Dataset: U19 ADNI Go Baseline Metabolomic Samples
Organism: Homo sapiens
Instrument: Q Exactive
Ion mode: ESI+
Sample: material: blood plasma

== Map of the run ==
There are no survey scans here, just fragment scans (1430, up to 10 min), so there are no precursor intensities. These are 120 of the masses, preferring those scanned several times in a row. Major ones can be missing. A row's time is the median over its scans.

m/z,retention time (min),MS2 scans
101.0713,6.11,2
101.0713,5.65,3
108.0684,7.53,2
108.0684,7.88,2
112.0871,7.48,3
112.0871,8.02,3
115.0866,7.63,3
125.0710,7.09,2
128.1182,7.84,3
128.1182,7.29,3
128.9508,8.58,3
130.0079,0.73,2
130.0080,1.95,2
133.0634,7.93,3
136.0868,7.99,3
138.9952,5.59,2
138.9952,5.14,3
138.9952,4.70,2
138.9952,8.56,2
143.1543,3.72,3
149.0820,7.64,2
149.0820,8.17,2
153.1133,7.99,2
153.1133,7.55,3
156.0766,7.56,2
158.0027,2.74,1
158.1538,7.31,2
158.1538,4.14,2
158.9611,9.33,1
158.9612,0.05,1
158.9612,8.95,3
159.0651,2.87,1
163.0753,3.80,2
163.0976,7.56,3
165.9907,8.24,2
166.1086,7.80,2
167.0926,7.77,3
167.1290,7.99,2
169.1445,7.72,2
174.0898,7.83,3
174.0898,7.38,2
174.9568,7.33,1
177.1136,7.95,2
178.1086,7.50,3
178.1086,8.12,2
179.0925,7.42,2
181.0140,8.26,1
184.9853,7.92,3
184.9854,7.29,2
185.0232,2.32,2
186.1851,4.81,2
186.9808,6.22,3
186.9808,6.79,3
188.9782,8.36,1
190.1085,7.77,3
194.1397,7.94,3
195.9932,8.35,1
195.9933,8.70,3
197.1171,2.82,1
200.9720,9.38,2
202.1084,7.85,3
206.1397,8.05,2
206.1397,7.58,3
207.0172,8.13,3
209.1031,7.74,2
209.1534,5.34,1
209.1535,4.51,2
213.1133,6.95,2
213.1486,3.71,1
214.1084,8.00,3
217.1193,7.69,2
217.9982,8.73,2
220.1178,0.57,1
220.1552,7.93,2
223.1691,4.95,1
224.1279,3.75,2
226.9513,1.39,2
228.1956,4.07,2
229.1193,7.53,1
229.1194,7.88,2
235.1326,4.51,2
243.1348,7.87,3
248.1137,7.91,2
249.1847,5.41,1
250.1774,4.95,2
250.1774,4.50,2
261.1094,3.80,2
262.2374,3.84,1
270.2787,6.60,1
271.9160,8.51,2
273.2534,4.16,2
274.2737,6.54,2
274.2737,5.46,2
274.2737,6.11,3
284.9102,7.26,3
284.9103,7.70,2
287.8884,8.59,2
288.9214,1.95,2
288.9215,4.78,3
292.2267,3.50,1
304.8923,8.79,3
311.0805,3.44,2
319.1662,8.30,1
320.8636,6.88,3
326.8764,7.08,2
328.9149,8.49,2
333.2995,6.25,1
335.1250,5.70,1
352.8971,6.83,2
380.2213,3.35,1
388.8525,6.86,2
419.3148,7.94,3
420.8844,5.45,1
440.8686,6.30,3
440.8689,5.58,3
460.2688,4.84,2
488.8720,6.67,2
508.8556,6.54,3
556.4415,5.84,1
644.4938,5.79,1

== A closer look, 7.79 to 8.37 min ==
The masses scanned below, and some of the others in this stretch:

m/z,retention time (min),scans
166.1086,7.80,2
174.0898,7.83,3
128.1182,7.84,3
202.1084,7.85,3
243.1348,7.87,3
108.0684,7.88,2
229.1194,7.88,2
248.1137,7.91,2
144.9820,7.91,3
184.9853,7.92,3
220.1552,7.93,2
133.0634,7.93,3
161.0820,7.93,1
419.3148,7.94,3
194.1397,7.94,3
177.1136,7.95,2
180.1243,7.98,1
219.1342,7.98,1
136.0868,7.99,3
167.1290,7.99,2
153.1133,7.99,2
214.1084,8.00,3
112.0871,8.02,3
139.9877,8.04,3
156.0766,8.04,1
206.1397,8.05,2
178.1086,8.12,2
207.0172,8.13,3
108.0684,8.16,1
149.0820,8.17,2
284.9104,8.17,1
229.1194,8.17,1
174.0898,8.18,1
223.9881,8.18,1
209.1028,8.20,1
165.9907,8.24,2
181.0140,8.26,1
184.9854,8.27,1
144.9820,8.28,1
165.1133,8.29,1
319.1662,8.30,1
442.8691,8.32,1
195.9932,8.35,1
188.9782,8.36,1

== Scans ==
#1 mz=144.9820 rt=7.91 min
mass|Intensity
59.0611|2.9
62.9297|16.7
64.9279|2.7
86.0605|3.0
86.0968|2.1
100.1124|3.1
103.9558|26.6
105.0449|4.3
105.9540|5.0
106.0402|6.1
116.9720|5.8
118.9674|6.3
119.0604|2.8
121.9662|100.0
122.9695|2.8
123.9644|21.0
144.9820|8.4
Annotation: Reads as inorganic or metal-containing ion.

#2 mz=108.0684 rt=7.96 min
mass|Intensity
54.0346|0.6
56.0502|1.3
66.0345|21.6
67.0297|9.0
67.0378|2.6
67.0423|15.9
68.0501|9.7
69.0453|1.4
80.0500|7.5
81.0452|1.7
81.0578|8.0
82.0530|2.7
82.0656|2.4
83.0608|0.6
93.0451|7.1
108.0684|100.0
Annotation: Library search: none. No confident formula. Losses from the precursor: HCN to 81.0578. By mass alone: 93.0451 C5H5N2+, 81.0452 C4H5N2+, 80.0500 C5H6N+.

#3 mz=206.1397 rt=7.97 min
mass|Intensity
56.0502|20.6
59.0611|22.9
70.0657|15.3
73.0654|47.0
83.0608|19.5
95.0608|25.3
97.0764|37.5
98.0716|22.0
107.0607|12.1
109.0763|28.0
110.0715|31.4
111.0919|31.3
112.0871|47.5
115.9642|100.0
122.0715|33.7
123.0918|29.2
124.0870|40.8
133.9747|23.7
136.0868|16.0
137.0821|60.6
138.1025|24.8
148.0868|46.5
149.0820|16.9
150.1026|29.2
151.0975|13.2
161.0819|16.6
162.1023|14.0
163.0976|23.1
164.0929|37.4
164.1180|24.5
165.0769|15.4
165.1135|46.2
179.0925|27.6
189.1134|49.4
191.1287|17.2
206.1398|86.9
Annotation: Ion formula probably C10H16N5+.
Peak assignments: 206.1398 = C10H16N5+ (precursor); 189.1134 = C10H13N4+ loss of NH3; 165.1135 = C8H13N4+ loss of C2H3N; 164.1180 = C9H14N3+ loss of CH2N2; 164.0929 = C7H10N5+ loss of C3H6; 163.0976 = C8H11N4+ loss of C2H5N; 162.1023 = C9H12N3+ loss of CH4N2; 161.0819 = C8H9N4+ loss of C2H7N; 151.0975 = C7H11N4+ loss of C3H5N; 150.1026 = C8H12N3+ loss of C2H4N2; 149.0820 = C7H9N4+ loss of C3H7N; 148.0868 = C8H10N3+ loss of C2H6N2; 138.1025 = C7H12N3+ loss of C3H4N2; 137.0821 = C6H9N4+ loss of C4H7N; 136.0868 = C7H10N3+ loss of C3H6N2; 124.0870 = C6H10N3+ loss of C4H6N2; 123.0918 = C7H11N2+ loss of C3H5N3; 122.0715 = C6H8N3+ loss of C4H8N2; 112.0871 = C5H10N3+ loss of C5H6N2; 111.0919 = C6H11N2+ loss of C4H5N3; 110.0715 = C5H8N3+ loss of C5H8N2; 109.0763 = C6H9N2+ loss of C4H7N3; 107.0607 = C6H7N2+ loss of C4H9N3; 98.0716 = C4H8N3+; 97.0764 = C5H9N2+; 95.0608 = C5H7N2+; 83.0608 = C4H7N2+; 70.0657 = C4H8N+; 59.0611 = C2H7N2+; 56.0502 = C3H6N+

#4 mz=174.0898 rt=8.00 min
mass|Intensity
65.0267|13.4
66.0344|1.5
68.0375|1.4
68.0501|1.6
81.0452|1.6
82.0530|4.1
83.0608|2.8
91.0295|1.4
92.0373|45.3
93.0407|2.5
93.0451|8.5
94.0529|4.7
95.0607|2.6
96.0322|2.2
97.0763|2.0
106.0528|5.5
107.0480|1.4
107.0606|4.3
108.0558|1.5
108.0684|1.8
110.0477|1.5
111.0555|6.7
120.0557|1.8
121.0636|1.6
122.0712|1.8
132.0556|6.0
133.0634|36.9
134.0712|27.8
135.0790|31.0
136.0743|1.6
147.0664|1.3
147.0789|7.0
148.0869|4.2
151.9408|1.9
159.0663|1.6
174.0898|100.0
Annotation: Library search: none. No confident formula. Losses from the precursor: HCN to 147.0789. By mass alone: 134.0712 C7H8N3+, 132.0556 C7H6N3+, 107.0606 C6H7N2+, 95.0607 C5H7N2+.

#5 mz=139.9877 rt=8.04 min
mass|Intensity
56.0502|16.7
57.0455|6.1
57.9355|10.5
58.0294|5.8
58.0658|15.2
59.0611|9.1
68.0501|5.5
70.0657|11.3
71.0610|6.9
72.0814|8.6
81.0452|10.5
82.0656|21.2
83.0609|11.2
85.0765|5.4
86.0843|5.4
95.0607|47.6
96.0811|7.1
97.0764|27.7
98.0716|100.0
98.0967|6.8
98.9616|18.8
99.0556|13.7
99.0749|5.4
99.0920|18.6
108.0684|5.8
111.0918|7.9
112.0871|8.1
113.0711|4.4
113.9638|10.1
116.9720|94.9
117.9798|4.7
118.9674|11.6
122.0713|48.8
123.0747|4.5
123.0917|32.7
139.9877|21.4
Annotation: Reads as inorganic or metal-containing ion. A better scan would help confirm this.

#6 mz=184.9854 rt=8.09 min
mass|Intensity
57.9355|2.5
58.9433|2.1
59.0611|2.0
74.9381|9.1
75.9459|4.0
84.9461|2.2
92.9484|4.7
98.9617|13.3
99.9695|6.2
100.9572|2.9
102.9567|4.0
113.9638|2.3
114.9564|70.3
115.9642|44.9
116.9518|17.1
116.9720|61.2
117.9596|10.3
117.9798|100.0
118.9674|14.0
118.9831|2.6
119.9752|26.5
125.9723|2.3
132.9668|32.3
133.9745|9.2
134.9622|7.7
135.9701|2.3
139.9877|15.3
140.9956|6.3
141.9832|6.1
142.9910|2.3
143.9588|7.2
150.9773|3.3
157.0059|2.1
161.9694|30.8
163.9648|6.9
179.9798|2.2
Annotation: Reads as inorganic or metal-containing ion.

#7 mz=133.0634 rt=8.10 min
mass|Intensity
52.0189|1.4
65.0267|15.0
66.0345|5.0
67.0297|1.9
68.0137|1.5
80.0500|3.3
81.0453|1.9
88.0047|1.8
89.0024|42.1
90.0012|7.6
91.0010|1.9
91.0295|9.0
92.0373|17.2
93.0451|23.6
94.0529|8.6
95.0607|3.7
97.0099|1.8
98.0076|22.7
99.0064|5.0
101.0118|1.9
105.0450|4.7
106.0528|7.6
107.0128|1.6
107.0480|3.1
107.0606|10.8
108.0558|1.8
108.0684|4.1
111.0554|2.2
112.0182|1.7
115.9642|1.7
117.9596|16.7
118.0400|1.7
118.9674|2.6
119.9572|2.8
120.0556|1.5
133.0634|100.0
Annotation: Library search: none. No confident formula. Losses from the precursor: HCN to 106.0528. By mass alone: 105.0450 C6H5N2+, 95.0607 C5H7N2+, 93.0451 C5H5N2+, 91.0295 C5H3N2+, 80.0500 C5H6N+.

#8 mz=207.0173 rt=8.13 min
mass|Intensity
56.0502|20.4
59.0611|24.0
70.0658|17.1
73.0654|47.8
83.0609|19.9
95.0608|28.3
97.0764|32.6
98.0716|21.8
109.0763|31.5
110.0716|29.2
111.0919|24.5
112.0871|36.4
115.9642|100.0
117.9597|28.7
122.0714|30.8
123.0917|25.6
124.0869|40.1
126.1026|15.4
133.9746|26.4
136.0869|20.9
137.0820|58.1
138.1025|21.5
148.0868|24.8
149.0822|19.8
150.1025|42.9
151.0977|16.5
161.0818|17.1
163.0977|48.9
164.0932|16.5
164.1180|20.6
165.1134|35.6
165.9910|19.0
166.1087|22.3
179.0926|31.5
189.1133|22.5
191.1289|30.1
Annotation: Reads as inorganic or metal-containing ion. A better scan would help confirm this.

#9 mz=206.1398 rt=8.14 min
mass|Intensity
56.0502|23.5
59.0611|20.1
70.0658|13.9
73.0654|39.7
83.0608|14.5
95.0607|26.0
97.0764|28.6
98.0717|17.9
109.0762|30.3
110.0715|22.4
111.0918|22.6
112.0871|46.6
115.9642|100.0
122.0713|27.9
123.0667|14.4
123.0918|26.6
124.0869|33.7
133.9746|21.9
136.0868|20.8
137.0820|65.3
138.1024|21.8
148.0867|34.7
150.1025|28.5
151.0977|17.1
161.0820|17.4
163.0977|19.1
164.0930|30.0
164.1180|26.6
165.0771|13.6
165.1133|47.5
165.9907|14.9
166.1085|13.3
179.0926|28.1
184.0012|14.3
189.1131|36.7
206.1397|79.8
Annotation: Ion formula probably C10H16N5+.
Peak assignments: 206.1397 = C10H16N5+ (precursor); 189.1131 = C10H13N4+ loss of NH3; 166.1085 = C7H12N5+ loss of C3H4; 165.1133 = C8H13N4+ loss of C2H3N; 164.1180 = C9H14N3+ loss of CH2N2; 164.0930 = C7H10N5+ loss of C3H6; 163.0977 = C8H11N4+ loss of C2H5N; 161.0820 = C8H9N4+ loss of C2H7N; 151.0977 = C7H11N4+ loss of C3H5N; 150.1025 = C8H12N3+ loss of C2H4N2; 148.0867 = C8H10N3+ loss of C2H6N2; 138.1024 = C7H12N3+ loss of C3H4N2; 137.0820 = C6H9N4+ loss of C4H7N; 136.0868 = C7H10N3+ loss of C3H6N2; 124.0869 = C6H10N3+ loss of C4H6N2; 123.0918 = C7H11N2+ loss of C3H5N3; 123.0667 = C5H7N4+ loss of C5H9N; 122.0713 = C6H8N3+ loss of C4H8N2; 112.0871 = C5H10N3+ loss of C5H6N2; 111.0918 = C6H11N2+ loss of C4H5N3; 110.0715 = C5H8N3+ loss of C5H8N2; 109.0762 = C6H9N2+ loss of C4H7N3; 98.0717 = C4H8N3+; 97.0764 = C5H9N2+; 95.0607 = C5H7N2+; 83.0608 = C4H7N2+; 70.0658 = C4H8N+; 59.0611 = C2H7N2+; 56.0502 = C3H6N+

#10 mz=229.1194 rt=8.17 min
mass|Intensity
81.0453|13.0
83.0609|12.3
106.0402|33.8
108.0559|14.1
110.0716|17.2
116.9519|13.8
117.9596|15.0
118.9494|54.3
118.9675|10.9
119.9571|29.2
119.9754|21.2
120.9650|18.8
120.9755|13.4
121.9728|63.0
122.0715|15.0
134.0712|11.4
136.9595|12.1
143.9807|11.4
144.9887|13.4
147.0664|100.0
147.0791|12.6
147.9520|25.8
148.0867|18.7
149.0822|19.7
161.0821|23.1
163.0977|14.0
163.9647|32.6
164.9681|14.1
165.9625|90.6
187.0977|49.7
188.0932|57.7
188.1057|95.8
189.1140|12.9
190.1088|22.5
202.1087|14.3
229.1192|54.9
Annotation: Ion formula probably C11H13N6+. The call may need more than this one scan.
Peak assignments: 229.1192 = C11H13N6+ (precursor); 202.1087 = C10H12N5+ loss of HCN; 189.1140 = C10H13N4+ loss of CN2; 188.1057 = C10H12N4+•; 188.0932 = C9H10N5+ loss of C2H3N; 187.0977 = C10H11N4+ loss of CH2N2; 163.0977 = C8H11N4+ loss of C3H2N2; 161.0821 = C8H9N4+ loss of C3H4N2; 149.0822 = C7H9N4+ loss of C4H4N2; 148.0867 = C8H10N3+ loss of C3H3N3; 147.0791 = C8H9N3+•; 147.0664 = C7H7N4+ loss of C4H6N2; 134.0712 = C7H8N3+ loss of C4H5N3; 122.0715 = C6H8N3+; 110.0716 = C5H8N3+; 108.0559 = C5H6N3+; 106.0402 = C5H4N3+; 83.0609 = C4H7N2+; 81.0453 = C4H5N2+

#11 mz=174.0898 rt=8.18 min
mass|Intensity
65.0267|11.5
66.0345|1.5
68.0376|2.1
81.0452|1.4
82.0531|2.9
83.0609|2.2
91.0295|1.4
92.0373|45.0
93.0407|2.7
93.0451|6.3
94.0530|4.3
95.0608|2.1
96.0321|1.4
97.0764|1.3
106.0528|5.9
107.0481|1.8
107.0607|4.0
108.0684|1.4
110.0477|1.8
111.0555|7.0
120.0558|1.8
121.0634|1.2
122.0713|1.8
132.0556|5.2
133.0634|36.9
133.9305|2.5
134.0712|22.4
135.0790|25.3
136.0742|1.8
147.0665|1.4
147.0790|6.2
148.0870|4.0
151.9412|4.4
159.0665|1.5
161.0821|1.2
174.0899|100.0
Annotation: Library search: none. No confident formula. Losses from the precursor: HCN to 147.0790. By mass alone: 134.0712 C7H8N3+, 132.0556 C7H6N3+, 107.0607 C6H7N2+.

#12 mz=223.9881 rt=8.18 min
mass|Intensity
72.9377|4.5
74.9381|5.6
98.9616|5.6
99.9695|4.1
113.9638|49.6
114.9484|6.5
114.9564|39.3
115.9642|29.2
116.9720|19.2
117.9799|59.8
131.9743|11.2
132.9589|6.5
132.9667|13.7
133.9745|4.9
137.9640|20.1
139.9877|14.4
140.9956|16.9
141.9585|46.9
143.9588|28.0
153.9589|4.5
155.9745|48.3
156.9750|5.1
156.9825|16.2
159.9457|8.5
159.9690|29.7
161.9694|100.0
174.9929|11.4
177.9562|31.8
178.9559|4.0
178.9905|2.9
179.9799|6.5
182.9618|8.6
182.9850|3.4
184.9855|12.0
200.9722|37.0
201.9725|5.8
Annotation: Reads as inorganic or metal-containing ion.

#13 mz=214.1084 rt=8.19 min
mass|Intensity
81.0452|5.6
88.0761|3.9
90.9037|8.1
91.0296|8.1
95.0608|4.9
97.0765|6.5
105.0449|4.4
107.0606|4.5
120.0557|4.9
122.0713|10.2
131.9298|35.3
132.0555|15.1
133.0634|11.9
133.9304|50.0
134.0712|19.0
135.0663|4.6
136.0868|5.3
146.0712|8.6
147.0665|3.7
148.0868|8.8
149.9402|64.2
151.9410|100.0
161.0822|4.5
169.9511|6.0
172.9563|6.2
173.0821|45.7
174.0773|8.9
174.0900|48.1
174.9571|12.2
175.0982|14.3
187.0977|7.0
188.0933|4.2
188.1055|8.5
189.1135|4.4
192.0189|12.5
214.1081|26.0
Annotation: The ion is C11H12N5+. A better scan would help confirm this. Much of the strong signal is not assigned to this ion.

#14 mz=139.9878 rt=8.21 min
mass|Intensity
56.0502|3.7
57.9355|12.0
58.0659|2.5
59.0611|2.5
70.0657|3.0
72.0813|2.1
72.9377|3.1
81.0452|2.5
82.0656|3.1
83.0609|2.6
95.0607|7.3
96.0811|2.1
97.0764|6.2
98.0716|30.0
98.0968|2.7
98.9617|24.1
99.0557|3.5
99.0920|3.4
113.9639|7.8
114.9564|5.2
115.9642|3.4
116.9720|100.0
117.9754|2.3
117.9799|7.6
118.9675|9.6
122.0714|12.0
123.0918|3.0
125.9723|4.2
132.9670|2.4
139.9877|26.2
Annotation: Reads as inorganic or metal-containing ion.

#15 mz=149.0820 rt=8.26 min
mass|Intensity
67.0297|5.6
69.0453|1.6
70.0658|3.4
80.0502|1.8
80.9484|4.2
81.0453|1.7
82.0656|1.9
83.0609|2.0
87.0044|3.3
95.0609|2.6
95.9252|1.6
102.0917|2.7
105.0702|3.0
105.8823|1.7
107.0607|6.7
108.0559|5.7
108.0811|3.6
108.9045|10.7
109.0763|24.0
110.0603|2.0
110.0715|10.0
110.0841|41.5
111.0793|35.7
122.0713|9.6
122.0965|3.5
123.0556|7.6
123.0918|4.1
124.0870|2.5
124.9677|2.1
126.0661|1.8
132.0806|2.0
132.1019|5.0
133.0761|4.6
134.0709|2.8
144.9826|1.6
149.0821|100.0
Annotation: Ion C7H9N4+, likely [M+H]+ of C7H8N4; structure open.

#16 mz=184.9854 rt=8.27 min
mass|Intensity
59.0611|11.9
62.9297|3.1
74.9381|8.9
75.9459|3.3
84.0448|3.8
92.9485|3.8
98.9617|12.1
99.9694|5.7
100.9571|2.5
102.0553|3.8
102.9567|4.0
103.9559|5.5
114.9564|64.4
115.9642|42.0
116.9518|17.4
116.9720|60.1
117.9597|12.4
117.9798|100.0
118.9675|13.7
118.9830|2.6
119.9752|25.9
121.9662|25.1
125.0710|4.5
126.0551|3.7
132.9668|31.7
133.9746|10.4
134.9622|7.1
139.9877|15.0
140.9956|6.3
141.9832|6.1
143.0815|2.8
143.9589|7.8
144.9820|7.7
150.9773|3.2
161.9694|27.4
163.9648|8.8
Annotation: Reads as inorganic or metal-containing ion. A better scan would help confirm this.

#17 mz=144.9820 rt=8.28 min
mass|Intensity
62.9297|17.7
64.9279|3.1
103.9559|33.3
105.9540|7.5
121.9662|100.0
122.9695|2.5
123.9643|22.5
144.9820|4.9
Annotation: Reads as inorganic or metal-containing ion.

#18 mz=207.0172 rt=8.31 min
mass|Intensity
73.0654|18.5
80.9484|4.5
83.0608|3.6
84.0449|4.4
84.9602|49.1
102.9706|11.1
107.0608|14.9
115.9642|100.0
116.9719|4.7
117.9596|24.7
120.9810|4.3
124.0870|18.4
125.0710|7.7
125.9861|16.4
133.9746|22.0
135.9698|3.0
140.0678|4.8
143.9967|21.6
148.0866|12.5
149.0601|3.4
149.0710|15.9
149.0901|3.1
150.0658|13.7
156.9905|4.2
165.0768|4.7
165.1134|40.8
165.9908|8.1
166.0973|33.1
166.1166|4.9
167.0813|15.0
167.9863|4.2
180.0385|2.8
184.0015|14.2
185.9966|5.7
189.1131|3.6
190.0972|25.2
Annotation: Reads as inorganic or metal-containing ion. A better scan would help confirm this.

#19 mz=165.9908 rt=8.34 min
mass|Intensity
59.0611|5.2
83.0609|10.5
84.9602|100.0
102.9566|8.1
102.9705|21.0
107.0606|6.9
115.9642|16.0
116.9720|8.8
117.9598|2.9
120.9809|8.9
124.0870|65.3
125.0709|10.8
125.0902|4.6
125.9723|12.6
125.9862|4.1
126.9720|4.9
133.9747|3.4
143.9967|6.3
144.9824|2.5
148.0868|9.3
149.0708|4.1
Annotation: Reads as inorganic or metal-containing ion. A better scan would help confirm this.

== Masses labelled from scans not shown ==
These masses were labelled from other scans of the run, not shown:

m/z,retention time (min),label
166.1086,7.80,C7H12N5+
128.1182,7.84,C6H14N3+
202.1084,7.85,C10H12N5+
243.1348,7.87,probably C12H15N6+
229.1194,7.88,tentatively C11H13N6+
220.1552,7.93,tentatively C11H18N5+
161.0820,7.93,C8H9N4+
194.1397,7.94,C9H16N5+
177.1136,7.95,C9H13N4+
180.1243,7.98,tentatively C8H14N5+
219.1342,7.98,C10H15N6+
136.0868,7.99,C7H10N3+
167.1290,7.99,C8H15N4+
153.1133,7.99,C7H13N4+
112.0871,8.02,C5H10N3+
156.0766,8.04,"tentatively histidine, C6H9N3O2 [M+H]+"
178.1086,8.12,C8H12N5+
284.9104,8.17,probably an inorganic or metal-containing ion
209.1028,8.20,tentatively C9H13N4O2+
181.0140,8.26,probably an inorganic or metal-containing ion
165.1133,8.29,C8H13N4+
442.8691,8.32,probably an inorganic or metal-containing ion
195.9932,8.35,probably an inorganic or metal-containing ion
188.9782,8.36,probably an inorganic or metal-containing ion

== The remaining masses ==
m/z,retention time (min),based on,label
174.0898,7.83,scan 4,unassigned
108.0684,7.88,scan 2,unassigned
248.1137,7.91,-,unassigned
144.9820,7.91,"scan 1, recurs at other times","probably an inorganic or metal-containing ion (perhaps background, or a peak's tail)"
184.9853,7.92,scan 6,probably an inorganic or metal-containing ion
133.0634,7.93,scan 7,unassigned
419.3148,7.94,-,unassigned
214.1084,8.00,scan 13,probably C11H12N5+ (the spectrum may be mixed)
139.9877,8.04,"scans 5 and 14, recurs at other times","probably an inorganic or metal-containing ion (perhaps background, or a peak's tail)"
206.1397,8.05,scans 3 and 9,tentatively C10H16N5+
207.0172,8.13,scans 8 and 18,probably an inorganic or metal-containing ion
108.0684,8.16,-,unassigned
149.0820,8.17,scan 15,probably C7H8N4 [M+H]+
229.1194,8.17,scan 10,tentatively C11H13N6+
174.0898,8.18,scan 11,unassigned
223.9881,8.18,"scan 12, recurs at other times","probably an inorganic or metal-containing ion (perhaps background, or a peak's tail)"
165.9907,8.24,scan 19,probably an inorganic or metal-containing ion
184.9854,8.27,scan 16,probably an inorganic or metal-containing ion
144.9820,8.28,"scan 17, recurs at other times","probably an inorganic or metal-containing ion (perhaps background, or a peak's tail)"
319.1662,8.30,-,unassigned